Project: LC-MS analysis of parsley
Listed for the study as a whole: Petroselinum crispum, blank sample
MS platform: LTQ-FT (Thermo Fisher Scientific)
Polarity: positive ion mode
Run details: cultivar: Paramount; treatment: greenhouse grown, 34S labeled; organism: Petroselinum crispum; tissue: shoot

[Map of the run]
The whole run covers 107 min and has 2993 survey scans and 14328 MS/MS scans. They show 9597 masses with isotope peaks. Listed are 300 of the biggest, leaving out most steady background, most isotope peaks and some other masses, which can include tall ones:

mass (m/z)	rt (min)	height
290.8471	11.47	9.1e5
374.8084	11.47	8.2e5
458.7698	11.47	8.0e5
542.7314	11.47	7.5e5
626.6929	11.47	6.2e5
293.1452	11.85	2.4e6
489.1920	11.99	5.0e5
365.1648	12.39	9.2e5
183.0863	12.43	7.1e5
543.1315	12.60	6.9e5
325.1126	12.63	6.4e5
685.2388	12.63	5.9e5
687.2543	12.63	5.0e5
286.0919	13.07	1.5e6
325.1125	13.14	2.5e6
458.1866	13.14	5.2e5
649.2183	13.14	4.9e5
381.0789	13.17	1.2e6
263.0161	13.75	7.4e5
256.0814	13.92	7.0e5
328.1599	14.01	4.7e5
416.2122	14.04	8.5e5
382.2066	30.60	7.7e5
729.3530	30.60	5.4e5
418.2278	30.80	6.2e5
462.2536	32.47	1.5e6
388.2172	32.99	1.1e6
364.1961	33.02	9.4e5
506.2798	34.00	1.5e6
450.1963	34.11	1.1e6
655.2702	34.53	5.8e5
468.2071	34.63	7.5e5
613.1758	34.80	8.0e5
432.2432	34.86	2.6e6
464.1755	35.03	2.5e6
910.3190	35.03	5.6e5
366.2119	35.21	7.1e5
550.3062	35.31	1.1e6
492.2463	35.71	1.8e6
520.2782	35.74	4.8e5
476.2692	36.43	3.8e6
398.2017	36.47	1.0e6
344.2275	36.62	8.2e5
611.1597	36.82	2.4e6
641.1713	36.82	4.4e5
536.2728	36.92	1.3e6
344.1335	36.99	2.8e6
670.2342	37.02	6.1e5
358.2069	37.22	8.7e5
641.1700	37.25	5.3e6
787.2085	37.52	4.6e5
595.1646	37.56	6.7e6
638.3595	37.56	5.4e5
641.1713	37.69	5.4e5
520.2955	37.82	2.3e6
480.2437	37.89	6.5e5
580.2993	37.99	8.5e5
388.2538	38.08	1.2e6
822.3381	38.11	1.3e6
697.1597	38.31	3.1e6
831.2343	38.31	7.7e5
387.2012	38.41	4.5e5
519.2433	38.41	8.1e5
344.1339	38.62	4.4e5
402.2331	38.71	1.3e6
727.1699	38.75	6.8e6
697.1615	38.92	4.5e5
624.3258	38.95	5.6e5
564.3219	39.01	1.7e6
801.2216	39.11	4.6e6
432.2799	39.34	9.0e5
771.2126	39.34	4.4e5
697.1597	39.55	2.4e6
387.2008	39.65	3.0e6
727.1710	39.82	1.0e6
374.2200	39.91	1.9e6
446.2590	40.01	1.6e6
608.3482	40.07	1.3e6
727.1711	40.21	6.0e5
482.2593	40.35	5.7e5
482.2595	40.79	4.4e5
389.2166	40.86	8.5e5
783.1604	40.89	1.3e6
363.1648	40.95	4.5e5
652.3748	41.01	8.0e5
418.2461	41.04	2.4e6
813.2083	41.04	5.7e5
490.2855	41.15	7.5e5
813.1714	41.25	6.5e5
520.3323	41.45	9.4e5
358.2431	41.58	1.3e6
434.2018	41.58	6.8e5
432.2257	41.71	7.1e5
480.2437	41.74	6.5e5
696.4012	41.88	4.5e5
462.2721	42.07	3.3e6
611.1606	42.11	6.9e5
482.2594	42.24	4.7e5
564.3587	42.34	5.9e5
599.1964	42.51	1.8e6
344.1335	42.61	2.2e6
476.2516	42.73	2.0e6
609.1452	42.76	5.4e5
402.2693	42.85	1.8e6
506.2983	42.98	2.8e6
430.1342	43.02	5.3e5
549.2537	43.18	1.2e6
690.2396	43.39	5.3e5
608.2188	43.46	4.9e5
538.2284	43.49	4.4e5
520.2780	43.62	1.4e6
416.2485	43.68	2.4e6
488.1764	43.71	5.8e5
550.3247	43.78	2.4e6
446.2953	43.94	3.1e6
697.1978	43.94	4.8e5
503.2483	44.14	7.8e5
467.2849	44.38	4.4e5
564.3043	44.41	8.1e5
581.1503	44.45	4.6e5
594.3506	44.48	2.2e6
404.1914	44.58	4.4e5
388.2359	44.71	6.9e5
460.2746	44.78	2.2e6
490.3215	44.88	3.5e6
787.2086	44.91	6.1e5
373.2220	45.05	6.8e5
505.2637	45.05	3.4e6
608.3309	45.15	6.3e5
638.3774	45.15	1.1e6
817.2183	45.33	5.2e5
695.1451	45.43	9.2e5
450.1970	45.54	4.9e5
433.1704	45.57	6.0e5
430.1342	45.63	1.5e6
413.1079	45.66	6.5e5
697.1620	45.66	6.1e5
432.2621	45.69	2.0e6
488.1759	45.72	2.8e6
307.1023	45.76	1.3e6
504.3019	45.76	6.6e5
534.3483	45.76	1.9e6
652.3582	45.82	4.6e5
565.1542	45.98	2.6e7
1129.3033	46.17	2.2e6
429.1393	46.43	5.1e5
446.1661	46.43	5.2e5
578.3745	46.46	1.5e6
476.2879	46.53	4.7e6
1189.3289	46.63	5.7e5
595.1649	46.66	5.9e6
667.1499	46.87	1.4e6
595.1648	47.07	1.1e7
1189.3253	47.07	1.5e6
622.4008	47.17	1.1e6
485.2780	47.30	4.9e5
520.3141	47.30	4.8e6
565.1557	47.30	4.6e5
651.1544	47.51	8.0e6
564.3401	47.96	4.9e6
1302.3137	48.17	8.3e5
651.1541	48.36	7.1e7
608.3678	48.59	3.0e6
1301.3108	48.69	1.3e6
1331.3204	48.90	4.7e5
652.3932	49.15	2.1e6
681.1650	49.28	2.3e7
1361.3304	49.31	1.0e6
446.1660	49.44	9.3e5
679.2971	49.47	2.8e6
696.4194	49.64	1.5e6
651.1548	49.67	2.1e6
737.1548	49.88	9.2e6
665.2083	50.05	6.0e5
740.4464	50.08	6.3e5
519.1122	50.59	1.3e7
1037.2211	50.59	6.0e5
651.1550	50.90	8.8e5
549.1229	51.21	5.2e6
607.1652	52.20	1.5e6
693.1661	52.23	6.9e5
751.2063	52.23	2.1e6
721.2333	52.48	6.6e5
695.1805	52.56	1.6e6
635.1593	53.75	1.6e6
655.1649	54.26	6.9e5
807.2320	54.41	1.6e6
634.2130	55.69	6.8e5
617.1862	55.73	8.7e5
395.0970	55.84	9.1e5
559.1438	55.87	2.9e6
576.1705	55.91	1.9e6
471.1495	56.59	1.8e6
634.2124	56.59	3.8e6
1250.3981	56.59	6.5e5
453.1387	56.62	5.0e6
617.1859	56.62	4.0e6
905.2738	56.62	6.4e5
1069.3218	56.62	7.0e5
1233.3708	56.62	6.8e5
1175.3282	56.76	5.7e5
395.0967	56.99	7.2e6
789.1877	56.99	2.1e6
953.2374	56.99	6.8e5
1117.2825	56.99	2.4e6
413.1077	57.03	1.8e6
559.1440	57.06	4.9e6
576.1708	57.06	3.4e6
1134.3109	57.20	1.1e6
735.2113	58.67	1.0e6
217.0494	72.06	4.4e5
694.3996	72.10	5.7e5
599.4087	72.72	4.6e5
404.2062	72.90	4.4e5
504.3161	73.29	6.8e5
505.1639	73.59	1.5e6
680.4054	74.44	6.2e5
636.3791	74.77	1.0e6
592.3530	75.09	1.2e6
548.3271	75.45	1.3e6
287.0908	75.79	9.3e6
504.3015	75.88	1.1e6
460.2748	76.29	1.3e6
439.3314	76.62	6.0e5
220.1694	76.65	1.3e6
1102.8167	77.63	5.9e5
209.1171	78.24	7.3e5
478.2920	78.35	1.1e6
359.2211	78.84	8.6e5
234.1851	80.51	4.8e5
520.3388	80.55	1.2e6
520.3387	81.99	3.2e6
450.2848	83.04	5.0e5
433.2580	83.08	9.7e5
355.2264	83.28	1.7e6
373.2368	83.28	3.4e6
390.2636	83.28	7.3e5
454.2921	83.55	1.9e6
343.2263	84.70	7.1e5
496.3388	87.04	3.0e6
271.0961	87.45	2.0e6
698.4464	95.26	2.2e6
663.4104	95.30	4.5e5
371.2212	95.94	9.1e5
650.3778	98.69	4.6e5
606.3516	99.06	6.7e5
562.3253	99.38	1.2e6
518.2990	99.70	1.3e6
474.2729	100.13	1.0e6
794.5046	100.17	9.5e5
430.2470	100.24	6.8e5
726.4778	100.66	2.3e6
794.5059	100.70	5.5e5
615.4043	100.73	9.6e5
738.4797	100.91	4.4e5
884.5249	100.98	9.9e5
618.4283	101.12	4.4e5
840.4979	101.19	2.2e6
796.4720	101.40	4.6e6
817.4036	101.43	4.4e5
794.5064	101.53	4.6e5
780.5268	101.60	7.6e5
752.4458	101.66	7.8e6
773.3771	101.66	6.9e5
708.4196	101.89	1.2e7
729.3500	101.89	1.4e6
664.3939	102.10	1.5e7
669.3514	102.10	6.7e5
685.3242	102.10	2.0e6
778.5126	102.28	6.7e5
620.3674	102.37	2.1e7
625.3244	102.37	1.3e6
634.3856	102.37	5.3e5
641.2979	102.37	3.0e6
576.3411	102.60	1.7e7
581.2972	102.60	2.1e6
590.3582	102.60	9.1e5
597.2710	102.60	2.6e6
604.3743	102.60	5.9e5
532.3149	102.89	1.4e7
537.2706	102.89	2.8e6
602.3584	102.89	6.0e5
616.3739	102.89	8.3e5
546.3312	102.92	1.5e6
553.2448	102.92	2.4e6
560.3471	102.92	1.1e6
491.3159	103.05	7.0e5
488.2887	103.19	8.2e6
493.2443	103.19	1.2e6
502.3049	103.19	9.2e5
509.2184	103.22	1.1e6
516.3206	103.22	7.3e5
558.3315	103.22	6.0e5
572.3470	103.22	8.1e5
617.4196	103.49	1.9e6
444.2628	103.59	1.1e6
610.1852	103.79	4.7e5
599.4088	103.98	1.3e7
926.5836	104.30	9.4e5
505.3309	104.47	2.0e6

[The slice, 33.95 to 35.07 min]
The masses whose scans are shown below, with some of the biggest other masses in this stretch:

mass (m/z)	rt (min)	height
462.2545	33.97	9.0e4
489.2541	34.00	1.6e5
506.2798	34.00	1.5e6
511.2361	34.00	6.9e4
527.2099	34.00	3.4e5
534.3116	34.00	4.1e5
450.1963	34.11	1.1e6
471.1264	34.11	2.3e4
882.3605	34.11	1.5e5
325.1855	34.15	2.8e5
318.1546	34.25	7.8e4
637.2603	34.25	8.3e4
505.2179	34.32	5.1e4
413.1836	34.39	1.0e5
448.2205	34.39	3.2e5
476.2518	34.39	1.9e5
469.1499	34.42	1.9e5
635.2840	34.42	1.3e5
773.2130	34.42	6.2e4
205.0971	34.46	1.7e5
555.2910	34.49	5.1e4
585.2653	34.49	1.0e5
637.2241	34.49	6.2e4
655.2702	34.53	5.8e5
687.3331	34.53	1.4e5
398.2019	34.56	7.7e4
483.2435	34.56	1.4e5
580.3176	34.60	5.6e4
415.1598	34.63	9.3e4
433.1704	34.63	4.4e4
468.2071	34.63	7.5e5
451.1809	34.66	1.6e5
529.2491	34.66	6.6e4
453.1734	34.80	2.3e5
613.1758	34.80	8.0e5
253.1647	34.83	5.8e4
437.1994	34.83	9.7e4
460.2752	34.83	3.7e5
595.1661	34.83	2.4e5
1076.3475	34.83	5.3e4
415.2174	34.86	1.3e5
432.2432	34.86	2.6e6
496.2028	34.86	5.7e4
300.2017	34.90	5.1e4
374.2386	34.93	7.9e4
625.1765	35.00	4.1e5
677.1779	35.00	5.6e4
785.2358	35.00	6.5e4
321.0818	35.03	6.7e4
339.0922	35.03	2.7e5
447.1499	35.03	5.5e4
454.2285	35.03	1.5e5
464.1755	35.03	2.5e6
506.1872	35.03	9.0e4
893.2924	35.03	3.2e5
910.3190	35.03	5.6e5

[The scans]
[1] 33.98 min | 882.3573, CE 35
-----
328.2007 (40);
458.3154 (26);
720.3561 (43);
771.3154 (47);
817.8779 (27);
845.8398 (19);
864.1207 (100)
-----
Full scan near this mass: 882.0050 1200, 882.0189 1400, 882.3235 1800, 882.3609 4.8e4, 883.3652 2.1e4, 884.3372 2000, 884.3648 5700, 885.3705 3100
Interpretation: Composition C38H60NO22+; not identified further. Another ion of the same compound would help confirm this.

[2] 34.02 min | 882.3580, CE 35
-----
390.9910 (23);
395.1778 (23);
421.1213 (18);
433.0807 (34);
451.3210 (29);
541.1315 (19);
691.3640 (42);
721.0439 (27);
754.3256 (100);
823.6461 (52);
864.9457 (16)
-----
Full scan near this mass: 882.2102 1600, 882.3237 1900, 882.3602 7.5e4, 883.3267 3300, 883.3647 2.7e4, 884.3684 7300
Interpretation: Likely formula C19H28O11 ([2M+NH4]+, ion C38H60NO22+). Another ion of the same compound would help confirm this.
Peak assignments:
- 395.1778: C31H23+
- 421.1213: C31H17O2+
- 433.0807: C13H21O16+
- 451.3210: C30H43O3+

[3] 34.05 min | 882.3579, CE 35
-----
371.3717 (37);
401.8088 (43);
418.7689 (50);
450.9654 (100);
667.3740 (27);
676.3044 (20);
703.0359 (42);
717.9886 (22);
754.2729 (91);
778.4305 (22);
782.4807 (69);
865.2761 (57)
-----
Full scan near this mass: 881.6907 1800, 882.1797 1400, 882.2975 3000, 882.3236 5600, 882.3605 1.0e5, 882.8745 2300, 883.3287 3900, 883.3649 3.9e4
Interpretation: Composition C38H60NO22+; not identified further. Another ion of the same compound would help confirm this. Much of the strong signal is not assigned to this ion.

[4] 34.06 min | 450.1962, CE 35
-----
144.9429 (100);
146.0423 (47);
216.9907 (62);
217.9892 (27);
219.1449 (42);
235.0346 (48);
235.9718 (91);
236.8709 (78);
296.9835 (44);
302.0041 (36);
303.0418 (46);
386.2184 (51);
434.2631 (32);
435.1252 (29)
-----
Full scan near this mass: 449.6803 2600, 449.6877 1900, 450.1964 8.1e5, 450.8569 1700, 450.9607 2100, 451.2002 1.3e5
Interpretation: Composition C19H32NO11+; not identified further. This scan alone may not settle the call. Much of the strong signal is not assigned to this ion.

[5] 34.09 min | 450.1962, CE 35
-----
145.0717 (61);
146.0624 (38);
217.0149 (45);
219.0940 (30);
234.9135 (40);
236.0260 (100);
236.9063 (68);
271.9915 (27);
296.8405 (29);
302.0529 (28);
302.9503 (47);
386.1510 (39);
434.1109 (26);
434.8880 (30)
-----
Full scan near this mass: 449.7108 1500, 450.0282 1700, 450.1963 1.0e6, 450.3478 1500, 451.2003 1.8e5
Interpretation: Composition C19H32NO11+; not identified further. This scan alone may not settle the call. Much of the strong signal is not assigned to this ion.

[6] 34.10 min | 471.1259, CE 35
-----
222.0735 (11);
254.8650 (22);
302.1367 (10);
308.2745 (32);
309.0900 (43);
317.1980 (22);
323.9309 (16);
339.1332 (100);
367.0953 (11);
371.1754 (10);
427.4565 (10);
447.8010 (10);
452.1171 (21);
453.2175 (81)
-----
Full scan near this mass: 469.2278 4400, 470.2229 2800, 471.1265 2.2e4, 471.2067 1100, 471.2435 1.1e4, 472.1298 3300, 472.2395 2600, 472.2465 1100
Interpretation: Composition C19H28KO11+; not identified further. Another ion of the same compound would help confirm this. Much of the strong signal is not assigned to this ion.

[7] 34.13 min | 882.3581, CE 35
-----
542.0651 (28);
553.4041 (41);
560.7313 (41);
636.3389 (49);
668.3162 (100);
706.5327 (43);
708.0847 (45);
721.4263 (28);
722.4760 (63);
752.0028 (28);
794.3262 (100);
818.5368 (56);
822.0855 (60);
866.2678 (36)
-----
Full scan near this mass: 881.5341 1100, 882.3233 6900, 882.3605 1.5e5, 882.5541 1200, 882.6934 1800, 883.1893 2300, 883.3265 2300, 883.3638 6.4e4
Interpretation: Composition C38H60NO22+; not identified further. Another ion of the same compound would help confirm this. Much of the strong signal is not assigned to this ion.

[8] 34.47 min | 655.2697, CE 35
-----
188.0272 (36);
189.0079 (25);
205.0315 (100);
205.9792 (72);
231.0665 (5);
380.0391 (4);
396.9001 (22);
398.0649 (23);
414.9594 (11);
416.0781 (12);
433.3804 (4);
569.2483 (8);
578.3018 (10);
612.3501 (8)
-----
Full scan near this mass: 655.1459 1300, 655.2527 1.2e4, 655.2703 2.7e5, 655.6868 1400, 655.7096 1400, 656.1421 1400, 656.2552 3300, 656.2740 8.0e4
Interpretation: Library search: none. No formula scored well.

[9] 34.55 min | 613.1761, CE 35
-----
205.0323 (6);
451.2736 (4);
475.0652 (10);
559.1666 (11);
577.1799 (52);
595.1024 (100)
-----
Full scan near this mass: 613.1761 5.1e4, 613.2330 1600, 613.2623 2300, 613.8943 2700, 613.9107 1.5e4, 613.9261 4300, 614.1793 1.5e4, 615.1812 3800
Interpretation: Tentative composition C27H33O16+. This scan alone may not settle the call. Much of the strong signal is not assigned to this ion.

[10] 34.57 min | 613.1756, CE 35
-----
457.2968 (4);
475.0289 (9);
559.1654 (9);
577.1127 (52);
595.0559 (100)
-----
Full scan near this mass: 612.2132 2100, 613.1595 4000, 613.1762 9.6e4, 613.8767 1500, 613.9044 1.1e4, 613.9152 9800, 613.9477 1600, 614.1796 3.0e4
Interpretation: Tentative composition C27H33O16+. This scan alone may not settle the call. Much of the strong signal is not assigned to this ion.

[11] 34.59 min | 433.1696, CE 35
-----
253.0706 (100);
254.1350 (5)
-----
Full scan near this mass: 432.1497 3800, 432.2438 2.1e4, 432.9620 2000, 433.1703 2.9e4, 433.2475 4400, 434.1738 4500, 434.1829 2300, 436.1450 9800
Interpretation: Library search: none. Formula candidates: C19H29O11+, score 0.57. Top candidate: [M+H]+ of C19H28O11.

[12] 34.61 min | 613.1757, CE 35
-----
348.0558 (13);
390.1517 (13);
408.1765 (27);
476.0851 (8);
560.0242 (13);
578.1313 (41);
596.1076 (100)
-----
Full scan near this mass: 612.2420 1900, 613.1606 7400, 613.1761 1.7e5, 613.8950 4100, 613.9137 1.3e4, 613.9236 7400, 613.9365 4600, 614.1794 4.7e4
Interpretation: Tentative composition C27H33O16+. This scan alone may not settle the call. Much of the strong signal is not assigned to this ion.

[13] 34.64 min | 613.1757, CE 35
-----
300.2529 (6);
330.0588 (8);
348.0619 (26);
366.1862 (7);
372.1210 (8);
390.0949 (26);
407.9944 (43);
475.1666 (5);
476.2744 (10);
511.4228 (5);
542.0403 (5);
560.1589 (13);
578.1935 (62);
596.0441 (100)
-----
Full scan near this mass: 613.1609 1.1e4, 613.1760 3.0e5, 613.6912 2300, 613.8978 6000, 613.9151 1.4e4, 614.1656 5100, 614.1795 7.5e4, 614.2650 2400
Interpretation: Tentative composition C27H33O16+. This scan alone may not settle the call. Much of the strong signal is not assigned to this ion.

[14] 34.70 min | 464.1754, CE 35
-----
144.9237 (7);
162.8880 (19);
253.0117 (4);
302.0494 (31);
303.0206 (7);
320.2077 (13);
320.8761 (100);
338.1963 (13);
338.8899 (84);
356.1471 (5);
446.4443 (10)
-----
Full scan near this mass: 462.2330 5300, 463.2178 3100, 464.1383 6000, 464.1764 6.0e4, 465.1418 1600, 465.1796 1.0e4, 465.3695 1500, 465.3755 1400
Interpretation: Composition C19H30NO12+; not identified further. This scan alone may not settle the call. Much of the strong signal is not assigned to this ion.

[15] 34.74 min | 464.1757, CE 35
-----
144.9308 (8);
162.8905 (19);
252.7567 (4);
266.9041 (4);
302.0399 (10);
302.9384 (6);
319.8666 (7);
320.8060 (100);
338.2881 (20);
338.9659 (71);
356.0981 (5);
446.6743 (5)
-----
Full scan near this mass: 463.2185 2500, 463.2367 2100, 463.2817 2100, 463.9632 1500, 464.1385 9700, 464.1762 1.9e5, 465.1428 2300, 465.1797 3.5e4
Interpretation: Composition C19H30NO12+; not identified further. This scan alone may not settle the call. Much of the strong signal is not assigned to this ion.

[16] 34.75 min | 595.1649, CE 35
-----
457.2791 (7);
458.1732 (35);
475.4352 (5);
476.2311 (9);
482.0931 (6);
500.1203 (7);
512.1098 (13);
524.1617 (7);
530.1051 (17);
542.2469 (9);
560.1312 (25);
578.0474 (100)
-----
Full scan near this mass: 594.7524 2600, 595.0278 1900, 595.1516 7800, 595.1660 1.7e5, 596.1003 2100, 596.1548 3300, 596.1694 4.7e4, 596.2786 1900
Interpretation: Tentative composition C27H31O15+. Another ion of the same compound would help confirm this. Much of the strong signal is not assigned to this ion.

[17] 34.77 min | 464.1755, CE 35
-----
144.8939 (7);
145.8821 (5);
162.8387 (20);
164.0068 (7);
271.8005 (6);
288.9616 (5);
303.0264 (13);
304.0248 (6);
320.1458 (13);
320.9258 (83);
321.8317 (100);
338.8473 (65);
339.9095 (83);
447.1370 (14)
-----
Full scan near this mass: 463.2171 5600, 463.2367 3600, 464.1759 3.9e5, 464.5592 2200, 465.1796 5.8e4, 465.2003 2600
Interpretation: Composition C19H30NO12+; not identified further. This scan alone may not settle the call. Much of the strong signal is not assigned to this ion.

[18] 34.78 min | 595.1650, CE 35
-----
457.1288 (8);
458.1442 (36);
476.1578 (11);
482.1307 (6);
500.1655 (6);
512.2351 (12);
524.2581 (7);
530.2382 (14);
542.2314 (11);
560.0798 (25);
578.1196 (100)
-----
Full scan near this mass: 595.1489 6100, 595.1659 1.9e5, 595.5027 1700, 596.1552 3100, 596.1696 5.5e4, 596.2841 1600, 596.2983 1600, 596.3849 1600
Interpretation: Tentative composition C27H31O15+. Another ion of the same compound would help confirm this. Much of the strong signal is not assigned to this ion.

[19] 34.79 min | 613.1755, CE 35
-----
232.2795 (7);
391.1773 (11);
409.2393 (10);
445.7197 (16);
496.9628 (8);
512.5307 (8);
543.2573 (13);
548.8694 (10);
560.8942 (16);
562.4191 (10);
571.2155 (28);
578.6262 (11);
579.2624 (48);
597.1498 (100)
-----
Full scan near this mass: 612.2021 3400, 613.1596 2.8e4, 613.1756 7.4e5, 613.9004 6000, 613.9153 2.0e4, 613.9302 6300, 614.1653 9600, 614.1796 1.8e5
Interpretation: Tentative composition C27H33O16+. This scan alone may not settle the call. Much of the strong signal is not assigned to this ion.

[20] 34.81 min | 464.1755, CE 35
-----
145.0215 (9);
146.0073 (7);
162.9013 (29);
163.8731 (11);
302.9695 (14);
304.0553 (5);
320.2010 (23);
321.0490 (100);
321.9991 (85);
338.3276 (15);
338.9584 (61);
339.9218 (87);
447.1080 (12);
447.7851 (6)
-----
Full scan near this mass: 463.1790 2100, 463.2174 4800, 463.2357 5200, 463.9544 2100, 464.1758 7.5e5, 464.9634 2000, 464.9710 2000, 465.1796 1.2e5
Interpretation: Composition C19H30NO12+; not identified further. This scan alone may not settle the call. Much of the strong signal is not assigned to this ion.

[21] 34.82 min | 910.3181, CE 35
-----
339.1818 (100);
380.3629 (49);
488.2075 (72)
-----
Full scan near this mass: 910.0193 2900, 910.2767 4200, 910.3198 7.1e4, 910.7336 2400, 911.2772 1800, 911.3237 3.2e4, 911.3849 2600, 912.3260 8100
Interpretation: Likely formula C19H26O12 ([2M+NH4]+, ion C38H56NO24+). Likely class: Organooxygen compounds. Another ion of the same compound would help confirm this.
Peak assignments:
- 339.1818: C18H27O6+
- 488.2075: C29H30NO6+

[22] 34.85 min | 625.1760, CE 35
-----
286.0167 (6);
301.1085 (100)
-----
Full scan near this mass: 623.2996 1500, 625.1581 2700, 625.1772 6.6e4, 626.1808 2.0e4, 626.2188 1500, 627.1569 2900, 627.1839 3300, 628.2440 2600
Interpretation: Tentative composition C28H33O16+.
Peak assignments:
- 301.1085: C17H17O5+

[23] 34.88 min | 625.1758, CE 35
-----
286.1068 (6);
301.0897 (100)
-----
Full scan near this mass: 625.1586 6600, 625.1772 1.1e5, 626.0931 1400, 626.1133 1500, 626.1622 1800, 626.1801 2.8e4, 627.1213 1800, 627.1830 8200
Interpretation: Tentative composition C28H33O16+. This scan alone may not settle the call.

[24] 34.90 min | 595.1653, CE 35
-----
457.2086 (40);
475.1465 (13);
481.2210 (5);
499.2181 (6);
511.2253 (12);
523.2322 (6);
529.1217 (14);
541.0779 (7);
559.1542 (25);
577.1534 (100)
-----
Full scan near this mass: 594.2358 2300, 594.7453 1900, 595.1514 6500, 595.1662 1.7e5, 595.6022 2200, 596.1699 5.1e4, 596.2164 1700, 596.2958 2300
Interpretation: Tentative composition C27H31O15+. Another ion of the same compound would help confirm this.
Peak assignments:
- 475.1465: C20H27O13+ (loss of C7H4O2)
- 577.1534: C27H29O14+ (loss of H2O)

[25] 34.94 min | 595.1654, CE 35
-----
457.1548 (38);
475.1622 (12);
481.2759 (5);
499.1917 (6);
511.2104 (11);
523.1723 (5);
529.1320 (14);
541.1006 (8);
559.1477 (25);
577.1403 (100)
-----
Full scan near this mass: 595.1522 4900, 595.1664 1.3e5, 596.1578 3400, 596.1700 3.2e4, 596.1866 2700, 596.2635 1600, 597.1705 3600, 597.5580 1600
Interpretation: Tentative composition C27H31O15+. Another ion of the same compound would help confirm this. Much of the strong signal is not assigned to this ion.

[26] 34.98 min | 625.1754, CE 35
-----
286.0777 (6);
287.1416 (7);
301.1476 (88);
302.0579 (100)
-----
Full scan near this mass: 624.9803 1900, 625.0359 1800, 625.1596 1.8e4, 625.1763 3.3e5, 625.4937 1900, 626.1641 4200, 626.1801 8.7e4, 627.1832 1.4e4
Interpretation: Tentative composition C28H33O16+. This scan alone may not settle the call.
Peak assignments:
- 302.0579: C19H10O4+•

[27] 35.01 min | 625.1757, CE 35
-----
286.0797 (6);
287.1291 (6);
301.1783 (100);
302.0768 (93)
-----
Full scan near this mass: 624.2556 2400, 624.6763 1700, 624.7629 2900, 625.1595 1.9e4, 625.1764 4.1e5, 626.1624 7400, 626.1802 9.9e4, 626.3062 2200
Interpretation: Tentative composition C28H33O16+. This scan alone may not settle the call.

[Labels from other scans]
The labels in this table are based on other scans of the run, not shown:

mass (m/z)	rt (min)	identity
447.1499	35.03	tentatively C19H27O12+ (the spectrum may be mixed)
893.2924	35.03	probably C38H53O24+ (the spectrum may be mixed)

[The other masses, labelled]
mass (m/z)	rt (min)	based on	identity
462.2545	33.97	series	probably a PEG-type polymer or detergent, in a series with steps of C2H4O
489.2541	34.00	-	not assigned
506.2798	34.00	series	probably a PEG-type polymer or detergent, in a series with steps of C2H4O
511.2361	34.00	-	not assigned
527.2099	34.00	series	probably a PEG-type polymer or detergent, in a series with steps of C2H4O
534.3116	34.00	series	probably a PEG-type polymer or detergent, in a series with steps of C2H4O
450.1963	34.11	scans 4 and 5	probably C19H32NO11+ (the spectrum may be mixed)
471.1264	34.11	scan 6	probably C19H28KO11+ (the spectrum may be mixed)
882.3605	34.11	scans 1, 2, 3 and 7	probably C19H28O11 [2M+NH4]+
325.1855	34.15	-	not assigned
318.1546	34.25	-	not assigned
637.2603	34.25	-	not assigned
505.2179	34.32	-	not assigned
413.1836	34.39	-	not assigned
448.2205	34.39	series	probably a PEG-type polymer or detergent, in a series with steps of C2H4O
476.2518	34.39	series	probably a PEG-type polymer or detergent, in a series with steps of C2H4O
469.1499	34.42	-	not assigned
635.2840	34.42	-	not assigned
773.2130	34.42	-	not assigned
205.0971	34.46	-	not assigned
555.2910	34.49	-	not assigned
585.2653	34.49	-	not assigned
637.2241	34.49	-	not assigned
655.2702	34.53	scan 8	not assigned
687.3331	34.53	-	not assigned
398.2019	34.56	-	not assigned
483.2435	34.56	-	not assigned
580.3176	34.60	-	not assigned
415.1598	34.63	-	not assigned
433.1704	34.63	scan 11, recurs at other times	not assigned (perhaps background, or a peak's tail)
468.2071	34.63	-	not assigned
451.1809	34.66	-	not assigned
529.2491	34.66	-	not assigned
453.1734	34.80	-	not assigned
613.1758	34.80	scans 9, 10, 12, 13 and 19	tentatively C27H33O16+ (the spectrum may be mixed)
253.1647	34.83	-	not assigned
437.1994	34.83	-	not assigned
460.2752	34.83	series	probably a PEG-type polymer or detergent, in a series with steps of C2H4O
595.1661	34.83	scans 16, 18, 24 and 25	tentatively C27H31O15+ (the spectrum may be mixed)
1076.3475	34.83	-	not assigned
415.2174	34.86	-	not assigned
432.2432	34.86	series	probably a PEG-type polymer or detergent, in a series with steps of C2H4O
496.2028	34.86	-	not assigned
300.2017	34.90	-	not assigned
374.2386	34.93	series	probably a PEG-type polymer or detergent, in a series with steps of C2H4O
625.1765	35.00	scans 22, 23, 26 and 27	tentatively C28H33O16+
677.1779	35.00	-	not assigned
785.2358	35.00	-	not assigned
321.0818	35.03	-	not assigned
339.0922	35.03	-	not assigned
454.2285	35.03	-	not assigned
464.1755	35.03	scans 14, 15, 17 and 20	probably C19H30NO12+ (the spectrum may be mixed)
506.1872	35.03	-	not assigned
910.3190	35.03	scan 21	probably C19H26O12 [2M+NH4]+